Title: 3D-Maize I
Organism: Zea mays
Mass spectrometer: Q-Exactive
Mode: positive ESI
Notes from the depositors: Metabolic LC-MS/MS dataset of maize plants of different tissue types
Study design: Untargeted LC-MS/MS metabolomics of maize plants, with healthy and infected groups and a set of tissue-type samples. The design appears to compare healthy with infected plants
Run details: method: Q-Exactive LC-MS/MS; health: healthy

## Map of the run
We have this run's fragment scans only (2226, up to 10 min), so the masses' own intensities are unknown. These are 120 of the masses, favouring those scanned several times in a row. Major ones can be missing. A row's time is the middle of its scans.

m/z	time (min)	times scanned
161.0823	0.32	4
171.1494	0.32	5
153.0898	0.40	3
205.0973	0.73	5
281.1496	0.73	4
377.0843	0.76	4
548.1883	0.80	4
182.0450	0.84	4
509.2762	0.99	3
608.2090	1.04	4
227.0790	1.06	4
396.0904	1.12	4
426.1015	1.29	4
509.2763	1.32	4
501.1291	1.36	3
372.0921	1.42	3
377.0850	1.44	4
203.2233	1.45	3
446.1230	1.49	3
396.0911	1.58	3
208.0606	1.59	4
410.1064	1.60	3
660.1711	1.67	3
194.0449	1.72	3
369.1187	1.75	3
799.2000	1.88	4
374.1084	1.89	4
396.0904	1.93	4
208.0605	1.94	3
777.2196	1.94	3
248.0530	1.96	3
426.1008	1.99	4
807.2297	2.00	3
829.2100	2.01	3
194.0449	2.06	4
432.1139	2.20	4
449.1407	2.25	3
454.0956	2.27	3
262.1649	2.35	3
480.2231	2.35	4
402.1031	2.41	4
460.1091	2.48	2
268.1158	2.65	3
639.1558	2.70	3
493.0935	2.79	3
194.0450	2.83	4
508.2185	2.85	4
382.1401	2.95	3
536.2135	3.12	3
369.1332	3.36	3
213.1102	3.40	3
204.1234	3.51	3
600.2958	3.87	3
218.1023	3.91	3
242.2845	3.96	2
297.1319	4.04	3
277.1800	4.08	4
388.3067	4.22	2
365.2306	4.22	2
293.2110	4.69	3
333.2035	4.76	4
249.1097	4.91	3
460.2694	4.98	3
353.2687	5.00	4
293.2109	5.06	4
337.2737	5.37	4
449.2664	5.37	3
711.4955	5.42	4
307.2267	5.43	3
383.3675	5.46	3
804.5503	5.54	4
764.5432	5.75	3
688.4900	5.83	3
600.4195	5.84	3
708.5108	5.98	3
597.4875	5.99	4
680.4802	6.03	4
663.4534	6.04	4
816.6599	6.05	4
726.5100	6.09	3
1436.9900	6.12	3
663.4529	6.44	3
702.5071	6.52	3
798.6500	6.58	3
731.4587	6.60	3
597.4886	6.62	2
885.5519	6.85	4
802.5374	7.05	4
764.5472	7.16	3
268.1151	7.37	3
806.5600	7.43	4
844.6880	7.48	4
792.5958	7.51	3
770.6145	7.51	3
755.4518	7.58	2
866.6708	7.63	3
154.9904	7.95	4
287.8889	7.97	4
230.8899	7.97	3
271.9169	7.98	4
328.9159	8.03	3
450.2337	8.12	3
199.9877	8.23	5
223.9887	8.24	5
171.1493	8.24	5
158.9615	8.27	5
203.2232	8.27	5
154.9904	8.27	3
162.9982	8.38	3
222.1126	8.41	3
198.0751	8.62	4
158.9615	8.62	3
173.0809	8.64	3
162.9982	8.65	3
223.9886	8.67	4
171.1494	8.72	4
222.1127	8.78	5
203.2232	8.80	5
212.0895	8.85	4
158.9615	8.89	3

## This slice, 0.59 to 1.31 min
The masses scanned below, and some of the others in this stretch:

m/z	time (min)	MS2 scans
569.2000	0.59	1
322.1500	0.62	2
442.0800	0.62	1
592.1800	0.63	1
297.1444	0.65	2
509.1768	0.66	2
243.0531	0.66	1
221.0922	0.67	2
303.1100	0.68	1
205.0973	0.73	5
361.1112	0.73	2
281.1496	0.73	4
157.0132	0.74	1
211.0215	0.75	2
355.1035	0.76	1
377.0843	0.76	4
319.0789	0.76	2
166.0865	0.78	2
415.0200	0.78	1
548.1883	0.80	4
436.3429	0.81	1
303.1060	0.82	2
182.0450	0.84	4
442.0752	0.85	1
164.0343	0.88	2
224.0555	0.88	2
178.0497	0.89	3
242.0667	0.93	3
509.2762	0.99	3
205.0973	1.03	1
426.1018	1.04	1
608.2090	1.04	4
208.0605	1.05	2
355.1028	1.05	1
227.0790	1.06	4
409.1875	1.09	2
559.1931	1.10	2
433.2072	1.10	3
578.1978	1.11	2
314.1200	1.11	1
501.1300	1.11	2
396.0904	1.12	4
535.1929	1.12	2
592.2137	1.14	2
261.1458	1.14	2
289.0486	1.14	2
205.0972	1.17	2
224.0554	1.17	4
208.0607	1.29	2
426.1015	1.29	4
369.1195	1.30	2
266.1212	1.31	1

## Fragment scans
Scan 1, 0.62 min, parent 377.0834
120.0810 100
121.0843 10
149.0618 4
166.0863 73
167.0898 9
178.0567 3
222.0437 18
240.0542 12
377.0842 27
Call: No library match. Formula candidates: C17H18ClN4O2S+, score 0.51. Top candidate: [M+H]+ of C17H17ClN4O2S. If C17H18ClN4O2S+: peaks explained: 240.0542 C10H11ClN3O2+, 222.0437 C10H9ClN3O+, 166.0863 C9H12NO2+, 120.0810 C8H10N+.

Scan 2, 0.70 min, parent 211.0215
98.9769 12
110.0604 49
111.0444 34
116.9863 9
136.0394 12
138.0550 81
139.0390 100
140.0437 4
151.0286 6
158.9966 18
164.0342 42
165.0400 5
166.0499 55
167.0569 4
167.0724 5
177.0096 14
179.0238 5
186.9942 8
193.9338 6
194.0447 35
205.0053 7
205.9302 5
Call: The ion is C7H8NaO6+. This ion alone may not settle the call. Much of the strong signal is not assigned to this ion.

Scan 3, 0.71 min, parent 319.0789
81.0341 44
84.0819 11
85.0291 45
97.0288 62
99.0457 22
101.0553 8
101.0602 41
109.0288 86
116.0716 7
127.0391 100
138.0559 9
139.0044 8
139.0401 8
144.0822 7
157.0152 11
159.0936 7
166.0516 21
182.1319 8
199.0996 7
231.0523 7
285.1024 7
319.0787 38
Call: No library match. No confident formula. Small ions: 127.0391 C6H7O3+, 116.0716 C5H10NO2+, 109.0288 C6H5O2+, 101.0602 C5H9O2+, 97.0288 C5H5O2+, 85.0291 C4H5O2+, 81.0341 C5H5O+.

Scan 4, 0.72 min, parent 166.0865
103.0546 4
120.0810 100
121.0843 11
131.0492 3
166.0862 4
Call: C9H11NO2, seen as [M+H]+. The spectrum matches Phenylalanine, NC(Cc1ccccc1)C(=O)O (MSI level 2). Belongs to Organic acids and derivatives / Carboxylic acids and derivatives.
Assigned peaks:
  166.0862 C9H12NO2+ precursor
  131.0492 C9H7O+ loss of H2O + NH3
  120.0810 C8H10N+ loss of CH2O2
  103.0546 C8H7+ loss of CH5NO2

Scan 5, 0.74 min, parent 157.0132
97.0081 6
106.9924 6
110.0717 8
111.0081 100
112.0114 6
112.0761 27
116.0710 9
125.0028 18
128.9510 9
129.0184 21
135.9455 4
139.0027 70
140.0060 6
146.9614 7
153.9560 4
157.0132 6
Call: The ion is C6H5O5+. This scan alone may not settle the call.
Assigned peaks:
  157.0132 C6H5O5+ precursor
  129.0184 C5H5O4+ loss of CO
  111.0081 C5H3O3+ loss of CH2O2

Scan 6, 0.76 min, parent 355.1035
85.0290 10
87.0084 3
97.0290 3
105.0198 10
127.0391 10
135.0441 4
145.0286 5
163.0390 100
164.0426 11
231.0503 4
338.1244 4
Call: Tentatively Chlorogenic Acid, O=C(C=Cc1ccc(O)c(O)c1)OC1CC(O)(C(=O)O)CC(O)C1O or a related isomer (C16H18O9, [M+H]+). Likely class: Cinnamic acids and derivatives.
Candidates for C16H18O9 [M+H]+, with the chance of each:
  Chlorogenic Acid, O=C(C=Cc1ccc(O)c(O)c1)OC1CC(O)(C(=O)O)CC(O)C1O: 44%
  1-Caffeoylquinic acid, O=C(C=Cc1ccc(O)c(O)c1)OC1(C(=O)O)CC(O)C(O)C(O)C1: 22%
  Cryptochlorogenic acid, O=C(C=Cc1ccc(O)c(O)c1)OC1C(O)CC(O)(C(=O)O)CC1O: 9%
  O=C(C=Cc1ccc(O)c(O)c1)C1C(O)C(O)C(O)CC1(O)C(=O)O: 4%
  O=COC1(O)CC(O)C(O)C(OC(=O)C=Cc2ccc(O)c(O)c2)C1: 4%
  other: 17%
Assigned peaks:
  163.0390 C9H7O3+ loss of C7H12O6
  145.0286 C9H5O2+
  135.0441 C8H7O2+
  127.0391 C6H7O3+
  85.0290 C4H5O2+

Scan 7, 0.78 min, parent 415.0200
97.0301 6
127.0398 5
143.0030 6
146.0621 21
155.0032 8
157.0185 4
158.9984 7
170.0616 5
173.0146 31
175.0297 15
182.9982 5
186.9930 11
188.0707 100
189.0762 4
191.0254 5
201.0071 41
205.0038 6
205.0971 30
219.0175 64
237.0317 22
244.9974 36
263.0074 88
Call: Reads as metal adduct ion.

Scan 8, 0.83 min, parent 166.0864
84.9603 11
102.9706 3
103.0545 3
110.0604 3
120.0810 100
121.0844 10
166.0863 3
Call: Putatively Phenylalanine (C9H11NO2, [M+H]+): NC(Cc1ccccc1)C(=O)O. Class: Carboxylic acids and derivatives.
Assigned peaks:
  166.0863 C9H12NO2+ precursor
  120.0810 C8H10N+ loss of CH2O2
  103.0545 C8H7+ loss of CH5NO2

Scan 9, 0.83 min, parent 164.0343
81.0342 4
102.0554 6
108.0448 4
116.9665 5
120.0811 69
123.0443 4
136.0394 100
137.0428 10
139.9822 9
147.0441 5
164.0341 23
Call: The ion is C8H6NO3+.
Candidates for C8H5NO3 [M+H]+, with the chance of each:
  6-hydroxy-1,3-benzoxazole-2-carbaldehyde, O=Cc1nc2ccc(O)cc2o1: 24%
  5-hydroxy-1,3-benzoxazole-2-carbaldehyde, O=Cc1nc2cc(O)ccc2o1: 12%
  other: 64%
Assigned peaks:
  164.0341 C8H6NO3+ precursor
  136.0394 C7H6NO2+ loss of CO

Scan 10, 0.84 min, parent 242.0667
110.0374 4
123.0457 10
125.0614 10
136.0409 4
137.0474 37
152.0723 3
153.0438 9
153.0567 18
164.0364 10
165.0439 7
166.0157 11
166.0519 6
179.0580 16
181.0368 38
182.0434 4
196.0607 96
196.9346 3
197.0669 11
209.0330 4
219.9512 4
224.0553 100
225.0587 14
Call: The ion is C10H12NO6+. May be an in-source fragment.
Assigned peaks:
  224.0553 C10H10NO5+ loss of H2O
  196.0607 C9H10NO4+ loss of CH2O2
  181.0368 C8H7NO4+•
  179.0580 C9H9NO3+•
  137.0474 C7H7NO2+•

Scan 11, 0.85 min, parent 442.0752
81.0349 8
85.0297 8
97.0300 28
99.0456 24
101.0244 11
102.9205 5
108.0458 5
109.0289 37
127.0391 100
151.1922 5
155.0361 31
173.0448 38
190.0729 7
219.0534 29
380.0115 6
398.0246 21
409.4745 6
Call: Tentatively COc1ccc2c(c1OC)OC(OC1OC(CO)C(O)C(O)C1O)C(=O)N2O or a related isomer (C16H21NO11, [M+K]+). This ion alone may not settle the call.
Assigned peaks:
  398.0246 C14H15KO11+•
  219.0534 C11H9NO4+•
  173.0448 C7H9O5+
  127.0391 C6H7O3+
  109.0289 C6H5O2+
  101.0244 C4H5O3+

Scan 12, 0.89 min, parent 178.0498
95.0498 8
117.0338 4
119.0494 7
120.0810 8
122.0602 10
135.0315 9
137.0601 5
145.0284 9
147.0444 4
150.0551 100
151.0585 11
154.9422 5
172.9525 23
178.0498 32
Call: The ion is C9H8NO3+.
Candidates, with the chance of each:
  5-Methoxyisatin, COc1ccc2c(c1)C(=O)C(=O)N2 as [M+H]+: 10%
  2-Hydroxy-7-methoxy-2H-1,4-benzoxazin-3(4H)-one, COc1ccc2c(c1)OC(O)C(=O)N2 as [M+H-H2O]+: 3%
  other: 87%
Assigned peaks:
  178.0498 C9H8NO3+ precursor
  150.0551 C8H8NO2+ loss of CO
  122.0602 C7H8NO+ loss of C2O2
  119.0494 C8H7O+ loss of CHNO2
  95.0498 C6H7O+ loss of C3HNO2

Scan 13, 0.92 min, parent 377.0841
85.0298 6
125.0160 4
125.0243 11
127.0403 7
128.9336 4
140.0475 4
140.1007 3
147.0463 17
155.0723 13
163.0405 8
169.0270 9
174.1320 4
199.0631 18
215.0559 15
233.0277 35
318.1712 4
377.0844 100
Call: Appears at about the same time as scan 6, and together they fit one molecule, C16H18O9, as [M+H]+ there and [M+Na]+ here. [M+Na]+ of C16H18O9: Chlorogenic Acid, O=C(C=Cc1ccc(O)c(O)c1)OC1CC(O)(C(=O)O)CC(O)C1O, or an isomer much like it. Likely class: Organooxygen compounds.
Candidates for C16H18O9 [M+Na]+, with the chance of each:
  Chlorogenic Acid, O=C(C=Cc1ccc(O)c(O)c1)OC1CC(O)(C(=O)O)CC(O)C1O: 44%
  Cryptochlorogenic acid, O=C(C=Cc1ccc(O)c(O)c1)OC1C(O)CC(O)(C(=O)O)CC1O: 14%
  1-Caffeoylquinic acid, O=C(C=Cc1ccc(O)c(O)c1)OC1(C(=O)O)CC(O)C(O)C(O)C1: 10%
  O=C(C=Cc1ccc(O)c(O)c1)OC1CC(O)C(C(=O)O)C(O)C1O: 7%
  O=COC1(O)CC(O)C(OC(=O)C=Cc2ccc(O)c(O)c2)C(O)C1: 4%
  other: 21%
Assigned peaks:
  377.0844 C16H18NaO9+ precursor
  233.0277 C6H10NaO8+ loss of C10H8O
  215.0559 C9H11O6+ loss of C7H7NaO3
  169.0270 C9H6NaO2+
  140.0475 C7H8O3+•
  127.0403 C6H7O3+
  125.0243 C6H5O3+

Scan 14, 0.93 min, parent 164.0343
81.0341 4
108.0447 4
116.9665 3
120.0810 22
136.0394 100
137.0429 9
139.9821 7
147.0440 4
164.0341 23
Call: The ion is C8H6NO3+.
Candidates for C8H5NO3 [M+H]+, with the chance of each:
  6-hydroxy-1,3-benzoxazole-2-carbaldehyde, O=Cc1nc2ccc(O)cc2o1: 24%
  5-hydroxy-1,3-benzoxazole-2-carbaldehyde, O=Cc1nc2cc(O)ccc2o1: 12%
  other: 64%
Assigned peaks:
  164.0341 C8H6NO3+ precursor
  136.0394 C7H6NO2+ loss of CO

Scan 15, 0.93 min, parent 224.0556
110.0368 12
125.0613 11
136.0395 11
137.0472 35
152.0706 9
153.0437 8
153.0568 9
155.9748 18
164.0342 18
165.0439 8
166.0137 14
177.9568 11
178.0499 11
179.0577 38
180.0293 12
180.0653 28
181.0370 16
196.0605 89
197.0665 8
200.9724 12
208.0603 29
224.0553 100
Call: Tentative composition C10H10NO5+.
Assigned peaks:
  224.0553 C10H10NO5+ precursor
  196.0605 C9H10NO4+ loss of CO
  181.0370 C8H7NO4+•
  180.0653 C9H10NO3+ loss of CO2
  180.0293 C8H6NO4+ loss of C2H4O
  179.0577 C9H9NO3+•
  178.0499 C9H8NO3+ loss of CH2O2
  166.0137 C7H4NO4+ loss of C3H6O
  164.0342 C8H6NO3+ loss of C2H4O2
  152.0706 C8H10NO2+ loss of C2O3
  137.0472 C7H7NO2+•
  136.0395 C7H6NO2+ loss of C3H4O3
  110.0368 C6H6O2+•

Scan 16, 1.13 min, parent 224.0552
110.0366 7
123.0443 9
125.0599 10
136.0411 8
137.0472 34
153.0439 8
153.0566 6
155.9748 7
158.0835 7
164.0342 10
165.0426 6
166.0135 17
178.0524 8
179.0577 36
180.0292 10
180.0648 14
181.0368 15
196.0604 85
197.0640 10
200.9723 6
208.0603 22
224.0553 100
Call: The ion is C10H10NO5+.
Assigned peaks:
  224.0553 C10H10NO5+ precursor
  196.0604 C9H10NO4+ loss of CO
  181.0368 C8H7NO4+•
  180.0292 C8H6NO4+ loss of C2H4O
  179.0577 C9H9NO3+•
  166.0135 C7H4NO4+ loss of C3H6O
  164.0342 C8H6NO3+ loss of C2H4O2
  137.0472 C7H7NO2+•
  125.0599 C7H9O2+ loss of C3HNO3
  123.0443 C7H7O2+ loss of C3H3NO3

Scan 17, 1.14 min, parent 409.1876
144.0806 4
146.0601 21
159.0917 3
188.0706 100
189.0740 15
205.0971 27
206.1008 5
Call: The ion is C22H25N4O4+. Likely class: Indoles and derivatives.
Assigned peaks:
  205.0971 C11H13N2O2+
  188.0706 C11H10NO2+
  146.0601 C9H8NO+

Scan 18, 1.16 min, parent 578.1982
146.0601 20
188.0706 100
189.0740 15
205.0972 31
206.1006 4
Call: Level 4: C28H28FN7O4S | [M+H]+.
Assigned peaks:
  205.0972 C11H13N2O2+
  146.0601 C9H8NO+

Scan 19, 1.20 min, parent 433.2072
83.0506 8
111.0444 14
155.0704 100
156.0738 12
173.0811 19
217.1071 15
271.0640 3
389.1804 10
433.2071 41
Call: [M+H]+ of C20H32O10; best candidate, uncertain: 1,4,7,14,17,20-hexaoxacyclohexacosane-8,13,21,26-tetrone, O=C1CCCCC(=O)OCCOCCOC(=O)CCCCC(=O)OCCOCCO1. Likely class: Carboxylic acids and derivatives.
Candidates for C20H32O10 [M+H]+, with the chance of each:
  1,4,7,14,17,20-hexaoxacyclohexacosane-8,13,21,26-tetrone, O=C1CCCCC(=O)OCCOCCOC(=O)CCCCC(=O)OCCOCCO1: 66%
  other: 34%
Assigned peaks:
  433.2071 C20H33O10+ precursor
  389.1804 C18H29O9+ loss of C2H4O
  217.1071 C10H17O5+
  173.0811 C8H13O4+
  155.0704 C8H11O3+
  111.0444 C6H7O2+

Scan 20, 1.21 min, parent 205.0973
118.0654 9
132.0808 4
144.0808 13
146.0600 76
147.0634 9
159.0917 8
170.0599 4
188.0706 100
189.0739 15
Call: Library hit: Tryptophan; C11H12N2O2; [M+H]+; NC(Cc1c[nH]c2ccccc12)C(=O)O. The spectrum does not separate it from O=C(O)CNCc1c[nH]c2ccccc12. Class: Indoles and derivatives.
Assigned peaks:
  188.0706 C11H10NO2+ loss of NH3
  170.0599 C11H8NO+ loss of H2O + NH3
  159.0917 C10H11N2+ loss of CH2O2
  146.0600 C9H8NO+ loss of C2H5NO
  144.0808 C10H10N+ loss of CH3NO2
  132.0808 C9H10N+ loss of C2H3NO2
  118.0654 C8H8N+ loss of C3H5NO2

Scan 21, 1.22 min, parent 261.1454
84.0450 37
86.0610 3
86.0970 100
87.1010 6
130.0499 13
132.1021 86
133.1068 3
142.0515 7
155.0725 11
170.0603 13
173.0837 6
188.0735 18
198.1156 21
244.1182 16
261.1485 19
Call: [M+H]+, C11H20N2O5, C(C)(C)CC(NC(=O)CCC(N)C(=O)O)C(=O)O, gamma-Glutamylleucine [level 2] Stereochemistry is not determined. Compound class: Carboxylic acids and derivatives.
Assigned peaks:
  244.1182 C11H18NO5+ loss of NH3
  132.1021 C6H14NO2+ loss of C5H7NO3
  130.0499 C5H8NO3+ loss of C6H13NO2
  86.0970 C5H12N+ loss of C6H9NO5
  86.0610 C4H8NO+ loss of C7H13NO4
  84.0450 C4H6NO+ loss of C7H15NO4

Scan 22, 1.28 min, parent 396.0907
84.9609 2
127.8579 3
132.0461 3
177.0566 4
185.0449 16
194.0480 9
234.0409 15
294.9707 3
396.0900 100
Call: Tentatively DIMBOA + O-Hex, COc1ccc2c(c1)OC(OC1OC(CO)C(O)C(O)C1O)C(=O)N2O or a related isomer (C15H19NO10, [M+Na]+). This scan alone may not settle the call.
Assigned peaks:
  396.0900 C15H19NNaO10+ precursor
  234.0409 C11H8NO5+
  185.0449 C8H9O5+

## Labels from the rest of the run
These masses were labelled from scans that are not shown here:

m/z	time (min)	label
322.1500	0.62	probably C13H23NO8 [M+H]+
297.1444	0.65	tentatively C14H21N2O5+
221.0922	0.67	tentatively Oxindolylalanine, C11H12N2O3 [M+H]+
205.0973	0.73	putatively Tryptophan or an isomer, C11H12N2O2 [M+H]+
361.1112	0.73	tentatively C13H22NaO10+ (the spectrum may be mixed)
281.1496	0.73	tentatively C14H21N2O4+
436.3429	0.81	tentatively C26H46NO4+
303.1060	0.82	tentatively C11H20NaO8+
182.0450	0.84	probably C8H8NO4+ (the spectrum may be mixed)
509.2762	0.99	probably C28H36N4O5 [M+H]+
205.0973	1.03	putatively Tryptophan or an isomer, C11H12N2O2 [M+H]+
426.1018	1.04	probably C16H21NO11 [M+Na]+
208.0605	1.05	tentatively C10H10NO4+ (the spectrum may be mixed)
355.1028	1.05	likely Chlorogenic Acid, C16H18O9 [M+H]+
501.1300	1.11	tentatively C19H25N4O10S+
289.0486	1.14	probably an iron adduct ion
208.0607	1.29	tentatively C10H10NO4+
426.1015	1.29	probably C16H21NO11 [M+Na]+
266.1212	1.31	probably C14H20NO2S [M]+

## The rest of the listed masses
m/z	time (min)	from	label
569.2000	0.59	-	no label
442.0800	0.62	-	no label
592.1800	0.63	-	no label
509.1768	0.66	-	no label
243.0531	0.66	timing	probably [M+K]+ of the molecule that gives 205.0973 (putatively Tryptophan or an isomer)
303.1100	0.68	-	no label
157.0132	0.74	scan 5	probably C6H5O5+
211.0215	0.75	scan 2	probably C7H8NaO6+ (the spectrum may be mixed)
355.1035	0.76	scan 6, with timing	probably [M+H]+ of the molecule that gives 377.0843 (Chlorogenic Acid or an isomer)
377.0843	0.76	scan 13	Chlorogenic Acid or an isomer, C16H18O9 [M+Na]+
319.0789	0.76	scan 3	no label
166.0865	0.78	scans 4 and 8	putatively Phenylalanine, C9H11NO2 [M+H]+
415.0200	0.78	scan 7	probably a metal adduct ion
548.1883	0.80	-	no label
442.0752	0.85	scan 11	tentatively COc1ccc2c(c1OC)OC(OC1OC(CO)C(O)C(O)C1O)C(=O)N2O or an isomer, C16H21NO11 [M+K]+
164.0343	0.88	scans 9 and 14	C8H6NO3+
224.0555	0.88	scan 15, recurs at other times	tentatively C10H10NO5+ (perhaps background, or a peak's tail)
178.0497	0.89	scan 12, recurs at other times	C9H8NO3+ (perhaps background, or a peak's tail)
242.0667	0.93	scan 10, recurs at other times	probably C10H12NO6+ (perhaps background, or a peak's tail)
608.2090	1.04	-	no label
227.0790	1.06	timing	probably [M+Na]+ of the molecule that gives 205.0973 (putatively Tryptophan or an isomer)
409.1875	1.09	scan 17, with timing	probably [2M+H]+ of the molecule that gives 205.0972 (putatively Tryptophan or an isomer)
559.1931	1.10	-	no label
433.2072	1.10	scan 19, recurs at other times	tentatively 1,4,7,14,17,20-hexaoxacyclohexacosane-8,13,21,26-tetrone, C20H32O10 [M+H]+, usually a lab contaminant (perhaps background, or a peak's tail)
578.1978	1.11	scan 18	probably C28H28FN7O4S [M+H]+
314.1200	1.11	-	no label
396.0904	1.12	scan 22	tentatively DIMBOA + O-Hex or an isomer, C15H19NO10 [M+Na]+
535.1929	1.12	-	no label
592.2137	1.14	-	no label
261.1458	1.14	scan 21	putatively gamma-Glutamylleucine or an isomer, C11H20N2O5 [M+H]+
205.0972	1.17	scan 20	putatively Tryptophan or an isomer, C11H12N2O2 [M+H]+
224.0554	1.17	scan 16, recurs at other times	C10H10NO5+ (perhaps background, or a peak's tail)
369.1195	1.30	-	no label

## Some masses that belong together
- At 0.73 min, 2 masses probably come from one molecule, putatively Tryptophan or an isomer (C11H12N2O2): 205.0973 [M+H]+ and 243.0531 [M+K]+.
- At 0.76 min, 2 masses probably come from one molecule, Chlorogenic Acid or an isomer (C16H18O9): 377.0843 [M+Na]+ and 355.1035 [M+H]+.
- At 1.03 min, 2 masses probably come from one molecule, putatively Tryptophan or an isomer (C11H12N2O2): 205.0973 [M+H]+ and 227.0790 [M+Na]+.
- At 1.17 min, 2 masses probably come from one molecule, putatively Tryptophan or an isomer (C11H12N2O2): 205.0972 [M+H]+ and 409.1875 [2M+H]+.